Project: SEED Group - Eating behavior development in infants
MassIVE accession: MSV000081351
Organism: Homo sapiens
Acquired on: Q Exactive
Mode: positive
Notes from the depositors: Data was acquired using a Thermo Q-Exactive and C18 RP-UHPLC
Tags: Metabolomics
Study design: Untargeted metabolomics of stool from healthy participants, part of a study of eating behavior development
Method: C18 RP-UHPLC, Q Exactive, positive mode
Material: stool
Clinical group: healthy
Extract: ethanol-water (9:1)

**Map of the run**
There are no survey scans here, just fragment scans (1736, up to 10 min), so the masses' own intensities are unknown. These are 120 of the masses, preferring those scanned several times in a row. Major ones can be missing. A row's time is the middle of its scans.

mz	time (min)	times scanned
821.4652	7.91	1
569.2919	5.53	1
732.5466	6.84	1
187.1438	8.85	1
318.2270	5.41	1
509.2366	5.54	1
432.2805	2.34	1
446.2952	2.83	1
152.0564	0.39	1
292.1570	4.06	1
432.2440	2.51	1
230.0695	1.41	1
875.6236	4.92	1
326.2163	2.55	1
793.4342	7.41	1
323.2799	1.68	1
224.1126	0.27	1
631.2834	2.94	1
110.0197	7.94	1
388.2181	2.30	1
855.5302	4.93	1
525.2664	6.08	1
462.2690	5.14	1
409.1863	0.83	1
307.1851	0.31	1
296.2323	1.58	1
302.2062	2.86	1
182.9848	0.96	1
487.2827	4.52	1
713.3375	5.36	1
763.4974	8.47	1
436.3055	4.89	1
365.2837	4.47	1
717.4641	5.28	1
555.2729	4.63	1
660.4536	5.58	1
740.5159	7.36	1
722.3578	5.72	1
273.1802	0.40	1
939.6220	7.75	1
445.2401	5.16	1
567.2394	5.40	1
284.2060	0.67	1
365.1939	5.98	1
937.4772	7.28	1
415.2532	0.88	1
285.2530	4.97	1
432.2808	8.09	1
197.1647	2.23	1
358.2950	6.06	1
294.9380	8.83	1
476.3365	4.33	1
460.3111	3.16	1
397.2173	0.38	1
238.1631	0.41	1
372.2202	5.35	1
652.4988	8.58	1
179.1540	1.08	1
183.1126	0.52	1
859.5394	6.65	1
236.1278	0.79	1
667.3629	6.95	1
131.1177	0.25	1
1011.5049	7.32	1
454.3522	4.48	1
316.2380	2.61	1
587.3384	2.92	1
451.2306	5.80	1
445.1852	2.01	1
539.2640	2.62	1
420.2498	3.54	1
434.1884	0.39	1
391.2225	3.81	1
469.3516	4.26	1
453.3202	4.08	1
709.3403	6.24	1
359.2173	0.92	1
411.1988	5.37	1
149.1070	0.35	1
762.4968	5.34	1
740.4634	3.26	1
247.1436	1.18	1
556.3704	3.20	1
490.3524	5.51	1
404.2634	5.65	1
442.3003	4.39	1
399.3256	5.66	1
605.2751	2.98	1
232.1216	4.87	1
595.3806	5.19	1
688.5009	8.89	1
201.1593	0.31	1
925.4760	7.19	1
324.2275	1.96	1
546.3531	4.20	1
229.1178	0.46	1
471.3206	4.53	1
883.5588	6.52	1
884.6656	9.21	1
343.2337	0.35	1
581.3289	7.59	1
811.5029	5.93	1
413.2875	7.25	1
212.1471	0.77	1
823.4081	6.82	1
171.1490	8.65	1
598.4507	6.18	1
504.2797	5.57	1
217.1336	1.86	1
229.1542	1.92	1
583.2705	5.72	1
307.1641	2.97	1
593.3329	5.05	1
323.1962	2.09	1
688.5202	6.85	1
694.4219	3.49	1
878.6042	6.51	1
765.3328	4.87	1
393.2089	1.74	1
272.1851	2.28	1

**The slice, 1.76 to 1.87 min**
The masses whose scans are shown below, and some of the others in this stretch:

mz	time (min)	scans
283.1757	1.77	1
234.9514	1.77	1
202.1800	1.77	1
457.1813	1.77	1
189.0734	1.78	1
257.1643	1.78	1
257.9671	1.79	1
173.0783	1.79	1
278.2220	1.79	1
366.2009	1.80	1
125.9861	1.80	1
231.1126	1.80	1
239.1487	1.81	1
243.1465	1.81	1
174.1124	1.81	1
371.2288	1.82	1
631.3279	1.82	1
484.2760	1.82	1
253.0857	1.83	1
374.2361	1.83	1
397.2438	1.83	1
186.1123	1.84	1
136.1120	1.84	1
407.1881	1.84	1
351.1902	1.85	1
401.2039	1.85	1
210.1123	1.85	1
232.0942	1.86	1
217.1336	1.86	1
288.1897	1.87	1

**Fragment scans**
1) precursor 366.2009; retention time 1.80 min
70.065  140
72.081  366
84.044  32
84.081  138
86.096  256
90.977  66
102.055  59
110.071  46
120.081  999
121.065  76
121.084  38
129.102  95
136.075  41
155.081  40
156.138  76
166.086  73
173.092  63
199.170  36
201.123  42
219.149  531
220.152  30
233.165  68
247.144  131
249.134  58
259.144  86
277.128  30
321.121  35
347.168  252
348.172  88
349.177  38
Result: [M+H]+ of C18H27N3O5; a weak lead is Thr-Phe-Val, CC(C)C(NC(=O)C(Cc1ccccc1)NC(=O)C(N)C(C)O)C(=O)O or something close to it.
Fragment ions: 259.144: C15H19N2O2+; 247.144: C14H19N2O2+; 233.165: C14H21N2O+; 219.149: C13H19N2O+; 201.123: C9H17N2O3+; 173.092: C7H13N2O3+; 166.086: C9H12NO2+; 156.138: C9H18NO+; 155.081: C7H11N2O2+; 136.075: C8H10NO+; 129.102: C6H13N2O+; 121.065: C8H9O+; 120.081: C8H10N+; 110.071: C5H8N3+; 102.055: C4H8NO2+; 86.096: C5H12N+; 84.081: C5H10N+; 72.081: C4H10N+; 70.065: C4H8N+

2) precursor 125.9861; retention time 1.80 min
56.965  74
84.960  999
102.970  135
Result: Probably not a sample metabolite as such: calcium adduct ion, CaC3H4NO2+.

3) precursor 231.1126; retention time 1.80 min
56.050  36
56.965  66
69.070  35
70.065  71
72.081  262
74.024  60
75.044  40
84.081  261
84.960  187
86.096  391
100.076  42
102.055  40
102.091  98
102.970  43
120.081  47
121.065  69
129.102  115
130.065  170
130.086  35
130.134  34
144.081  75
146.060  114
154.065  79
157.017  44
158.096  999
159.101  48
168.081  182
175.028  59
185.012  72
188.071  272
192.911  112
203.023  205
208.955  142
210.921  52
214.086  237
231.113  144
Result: [M+H]+ of C13H14N2O2, probably Tetrahydroharman-3-carboxylic acid, CC1NC(C(=O)O)Cc2c1[nH]c1ccccc21. Likely class: Harmala alkaloids.
Fragment ions: 231.113: C13H15N2O2+ precursor; 214.086: C13H12NO2+; 188.071: C11H10NO2+; 168.081: C12H10N+; 158.096: C11H12N+; 154.065: C11H8N+; 146.060: C9H8NO+; 144.081: C10H10N+; 130.065: C9H8N+ indolylmethyl (quinolinium); 121.065: C8H9O+; 120.081: C8H10N+; 102.055: C4H8NO2+; 100.076: C5H10NO+; 84.081: C5H10N+; 74.024: C2H4NO2+; 72.081: C4H10N+; 70.065: C4H8N+
Possible structures for C13H14N2O2 [M+H]+ (probability): Tetrahydroharman-3-carboxylic acid, CC1NC(C(=O)O)Cc2c1[nH]c1ccccc21: 87%; not listed: 13%

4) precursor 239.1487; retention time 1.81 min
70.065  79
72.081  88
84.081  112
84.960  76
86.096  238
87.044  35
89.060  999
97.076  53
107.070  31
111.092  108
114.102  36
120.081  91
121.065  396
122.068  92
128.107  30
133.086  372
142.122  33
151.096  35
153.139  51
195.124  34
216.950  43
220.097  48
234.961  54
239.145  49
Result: By mass alone: 153.139 C9H17N2+, 120.081 C8H10N+, 111.092 C6H11N2+, 97.076 C5H9N2+, 89.060 C4H9O2+, 86.096 C5H12N+, 84.081 C5H10N+, 72.081 C4H10N+, 70.065 C4H8N+. Commonly read as 89.060 (polyethylene glycol unit), 86.096 (leucine or isoleucine immonium), though other structures fit. Formula: undetermined. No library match.

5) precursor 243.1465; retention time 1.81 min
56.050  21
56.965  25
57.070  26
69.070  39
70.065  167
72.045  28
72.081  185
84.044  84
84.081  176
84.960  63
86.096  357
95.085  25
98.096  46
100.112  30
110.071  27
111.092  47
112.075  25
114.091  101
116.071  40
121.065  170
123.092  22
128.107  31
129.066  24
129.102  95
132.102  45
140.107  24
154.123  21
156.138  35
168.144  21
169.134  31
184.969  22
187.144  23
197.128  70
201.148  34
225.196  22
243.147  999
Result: [M+Na]+ of C13H20N2O; best candidate, uncertain: prilocaine, CCCNC(C)C(=O)Nc1ccccc1C.
Fragment ions: 243.147: C13H20N2NaO+ precursor; 169.134: C9H17N2O+; 156.138: C9H18NO+; 154.123: C9H16NO+; 140.107: C8H14NO+; 129.102: C6H13N2O+; 128.107: C7H14NO+; 123.092: C7H11N2+; 121.065: C8H9O+; 114.091: C6H12NO+; 112.075: C6H10NO+; 111.092: C6H11N2+; 100.112: C6H14N+; 98.096: C6H12N+; 95.085: C7H11+; 86.096: C5H12N+; 84.081: C5H10N+; 84.044: C4H6NO+; 72.081: C4H10N+; 72.045: C3H6NO+; 70.065: C4H8N+; 69.070: C5H9+; 57.070: C4H9+; 56.050: C3H6N+
Possible structures for C13H20N2O [M+Na]+ (probability): prilocaine, CCCNC(C)C(=O)Nc1ccccc1C: 58%; not listed: 42%

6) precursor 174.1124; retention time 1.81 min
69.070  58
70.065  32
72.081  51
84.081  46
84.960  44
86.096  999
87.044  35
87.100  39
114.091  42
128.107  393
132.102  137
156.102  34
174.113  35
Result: C8H16NO3+; most likely C8H15NO3 as [M+H]+. No structure assigned. Likely class: Carboxylic acids and derivatives.
Fragment ions: 174.113: C8H16NO3+ precursor; 132.102: C6H14NO2+; 128.107: C7H14NO+; 114.091: C6H12NO+; 86.096: C5H12N+; 84.081: C5H10N+; 72.081: C4H10N+; 69.070: C5H9+
Possible structures for C8H15NO3 [M+H]+ (probability): N-acetyl-l-leucine, CC(=O)NC(CC(C)C)C(=O)O: 29%; N-Acetyl-allo-isoleucine, CCC(C)C(NC(C)=O)C(=O)O: 7%; N-acetyl-d-norleucine, CCCCC(NC(C)=O)C(=O)O: 4%; not listed: 60%

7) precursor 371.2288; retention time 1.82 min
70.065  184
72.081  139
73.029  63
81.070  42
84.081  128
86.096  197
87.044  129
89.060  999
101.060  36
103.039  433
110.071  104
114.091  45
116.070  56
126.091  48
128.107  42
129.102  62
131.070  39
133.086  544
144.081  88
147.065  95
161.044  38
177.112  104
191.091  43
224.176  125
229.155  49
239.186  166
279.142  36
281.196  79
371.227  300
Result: Losses from the precursor: C5H8O4 to 239.186. Formula candidates: C17H31N4O5+ 0.58. If right, neutral C17H30N4O5, [M+H]+. Under C17H31N4O5+: assigned ions: 281.196 C14H25N4O2+, 239.186 C12H23N4O+, 229.155 C11H21N2O3+, 224.176 C12H22N3O+, 191.091 C8H15O5+, 147.065 C6H11O4+, 144.081 C10H10N+, 129.102 C6H13N2O+, 128.107 C7H14NO+, 126.091 C7H12NO+, 116.070 C5H10NO2+, 114.091 C6H12NO+, 110.071 C5H8N3+, 103.039 C4H7O3+, 87.044 C4H7O2+, 86.096 C5H12N+, 84.081 C5H10N+, 81.070 C6H9+, 73.029 C3H5O2+, 72.081 C4H10N+, 70.065 C4H8N+. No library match.

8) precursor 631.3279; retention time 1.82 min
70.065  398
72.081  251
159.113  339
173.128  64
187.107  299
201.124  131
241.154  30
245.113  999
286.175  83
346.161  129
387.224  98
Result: C27H47N6O11+; most likely C27H46N6O11 as [M+H]+. No structure assigned.
Fragment ions: 387.224: C17H31N4O6+; 346.161: C14H24N3O7+; 245.113: C10H17N2O5+; 201.124: C9H17N2O3+; 187.107: C8H15N2O3+; 173.128: C8H17N2O2+; 159.113: C7H15N2O2+; 72.081: C4H10N+; 70.065: C4H8N+

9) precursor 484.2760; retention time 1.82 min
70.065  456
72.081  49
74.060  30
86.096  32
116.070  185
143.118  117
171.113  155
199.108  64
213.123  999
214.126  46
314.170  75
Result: C22H38N5O7+; most likely C22H37N5O7 as [M+H]+. No structure assigned. Likely class: Polypeptides.
Fragment ions: 314.170: C14H24N3O5+; 213.123: C10H17N2O3+; 199.108: C9H15N2O3+; 171.113: C8H15N2O2+; 143.118: C7H15N2O+; 116.070: C5H10NO2+; 72.081: C4H10N+; 70.065: C4H8N+
Possible structures for C22H37N5O7 [M+H]+ (probability): CC(N)C(=O)NC(C(=O)NC(C(=O)N1CCCC1C(=O)N1CCCC1C(=O)O)C(C)O)C(C)C (in silico): 16%; not listed: 84%

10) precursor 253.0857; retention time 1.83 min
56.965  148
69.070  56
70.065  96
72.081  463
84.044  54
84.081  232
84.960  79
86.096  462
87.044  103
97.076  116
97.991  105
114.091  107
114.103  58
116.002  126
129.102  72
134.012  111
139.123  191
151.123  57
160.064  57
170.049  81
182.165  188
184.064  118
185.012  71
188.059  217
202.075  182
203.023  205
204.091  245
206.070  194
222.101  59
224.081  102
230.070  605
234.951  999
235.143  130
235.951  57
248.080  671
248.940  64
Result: Probably not a sample metabolite as such: calcium adduct ion, CaC10H17N2O3+.

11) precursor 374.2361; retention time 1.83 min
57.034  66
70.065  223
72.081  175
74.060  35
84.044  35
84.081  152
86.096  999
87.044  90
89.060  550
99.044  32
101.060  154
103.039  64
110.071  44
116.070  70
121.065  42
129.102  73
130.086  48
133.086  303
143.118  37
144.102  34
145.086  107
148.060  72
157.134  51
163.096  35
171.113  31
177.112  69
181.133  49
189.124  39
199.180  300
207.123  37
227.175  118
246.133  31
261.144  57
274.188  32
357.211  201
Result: Ion formula C15H36NO9+; adduct and structure open.
Fragment ions: 357.211: C15H33O9+; 177.112: C8H17O4+; 145.086: C7H13O3+; 121.065: C8H9O+; 103.039: C4H7O3+; 101.060: C5H9O2+; 89.060: C4H9O2+; 87.044: C4H7O2+; 57.034: C3H5O+

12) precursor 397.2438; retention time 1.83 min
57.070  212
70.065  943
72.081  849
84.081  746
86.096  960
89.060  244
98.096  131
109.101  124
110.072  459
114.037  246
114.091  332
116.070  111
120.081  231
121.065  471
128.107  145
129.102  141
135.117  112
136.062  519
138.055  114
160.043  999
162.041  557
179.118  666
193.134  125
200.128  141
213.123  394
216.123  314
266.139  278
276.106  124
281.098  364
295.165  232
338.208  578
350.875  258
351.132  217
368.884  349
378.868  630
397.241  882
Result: By mass alone: 162.041 C6H4N5O+, 138.055 C7H8NO2+, 136.062 C5H6N5+, 135.117 C10H15+, 129.102 C6H13N2O+, 128.107 C7H14NO+, 121.065 C8H9O+, 120.081 C8H10N+, 116.070 C5H10NO2+, 114.091 C6H12NO+, 110.072 C5H8N3+, 109.101 C8H13+, 98.096 C6H12N+, 89.060 C4H9O2+, 86.096 C5H12N+, 84.081 C5H10N+, 72.081 C4H10N+, 70.065 C4H8N+, 57.070 C4H9+. Commonly read as 136.062 (protonated adenine), 120.081 (phenylalanine immonium), 110.072 (histidine immonium), though other structures fit. Formula: undetermined. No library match.

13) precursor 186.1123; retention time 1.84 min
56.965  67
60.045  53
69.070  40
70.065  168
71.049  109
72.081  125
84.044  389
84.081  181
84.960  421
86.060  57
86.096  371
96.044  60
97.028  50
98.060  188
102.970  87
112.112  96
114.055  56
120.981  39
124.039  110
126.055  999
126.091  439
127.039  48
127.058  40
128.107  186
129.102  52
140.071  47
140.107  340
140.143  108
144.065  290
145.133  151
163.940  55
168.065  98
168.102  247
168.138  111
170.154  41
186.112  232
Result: Ion formula C9H16NO3+; adduct and structure open.
Fragment ions: 186.112: C9H16NO3+ precursor; 168.102: C9H14NO2+; 144.065: C6H10NO3+; 140.107: C8H14NO+; 140.071: C7H10NO2+; 128.107: C7H14NO+; 127.039: C6H7O3+; 126.091: C7H12NO+; 126.055: C6H8NO2+; 124.039: C6H6NO2+; 114.055: C5H8NO2+; 112.112: C7H14N+; 98.060: C5H8NO+; 97.028: C5H5O2+; 96.044: C5H6NO+; 86.096: C5H12N+; 86.060: C4H8NO+; 84.081: C5H10N+; 84.044: C4H6NO+; 72.081: C4H10N+; 71.049: C4H7O+; 70.065: C4H8N+; 60.045: C2H6NO+

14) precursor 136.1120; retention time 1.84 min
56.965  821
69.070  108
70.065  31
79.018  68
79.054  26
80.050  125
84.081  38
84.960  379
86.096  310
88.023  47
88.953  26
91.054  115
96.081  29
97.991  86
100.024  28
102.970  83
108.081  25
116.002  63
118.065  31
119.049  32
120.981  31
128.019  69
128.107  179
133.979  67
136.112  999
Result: Tentative composition C9H14N+.

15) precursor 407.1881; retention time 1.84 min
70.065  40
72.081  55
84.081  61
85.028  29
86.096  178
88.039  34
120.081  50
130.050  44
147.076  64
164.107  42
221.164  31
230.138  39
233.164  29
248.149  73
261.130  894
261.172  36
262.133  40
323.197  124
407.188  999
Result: Losses from the precursor: C6H10O4 to 261.130. By mass alone: 147.076 C5H11N2O3+, 120.081 C8H10N+, 86.096 C5H12N+, 84.081 C5H10N+, 72.081 C4H10N+. Commonly read as 86.096 (leucine or isoleucine immonium), though other structures fit. Formula: undetermined. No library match.

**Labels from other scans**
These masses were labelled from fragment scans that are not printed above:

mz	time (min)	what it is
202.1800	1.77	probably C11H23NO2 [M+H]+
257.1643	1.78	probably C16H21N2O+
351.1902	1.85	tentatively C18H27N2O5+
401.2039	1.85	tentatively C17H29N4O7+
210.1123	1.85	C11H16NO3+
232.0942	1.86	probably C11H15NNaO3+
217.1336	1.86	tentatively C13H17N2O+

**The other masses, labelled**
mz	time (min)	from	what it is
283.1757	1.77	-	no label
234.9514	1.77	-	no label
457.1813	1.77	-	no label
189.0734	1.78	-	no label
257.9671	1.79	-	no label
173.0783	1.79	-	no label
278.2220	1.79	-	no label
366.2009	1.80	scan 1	tentatively Thr-Phe-Val or an isomer, C18H27N3O5 [M+H]+
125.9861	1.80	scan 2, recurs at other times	probably a calcium adduct ion (perhaps background, or a peak's tail)
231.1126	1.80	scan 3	likely Tetrahydroharman-3-carboxylic acid, C13H14N2O2 [M+H]+
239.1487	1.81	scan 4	no label
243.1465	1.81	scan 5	tentatively prilocaine, C13H20N2O [M+Na]+
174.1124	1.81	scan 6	probably C8H15NO3 [M+H]+
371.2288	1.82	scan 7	no label
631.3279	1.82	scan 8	probably C27H46N6O11 [M+H]+
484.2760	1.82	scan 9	probably C22H37N5O7 [M+H]+
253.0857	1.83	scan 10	probably a calcium adduct ion
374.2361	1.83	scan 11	C15H36NO9+
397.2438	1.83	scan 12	no label
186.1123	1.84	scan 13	C9H16NO3+
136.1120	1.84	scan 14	tentatively C9H14N+
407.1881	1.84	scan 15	no label
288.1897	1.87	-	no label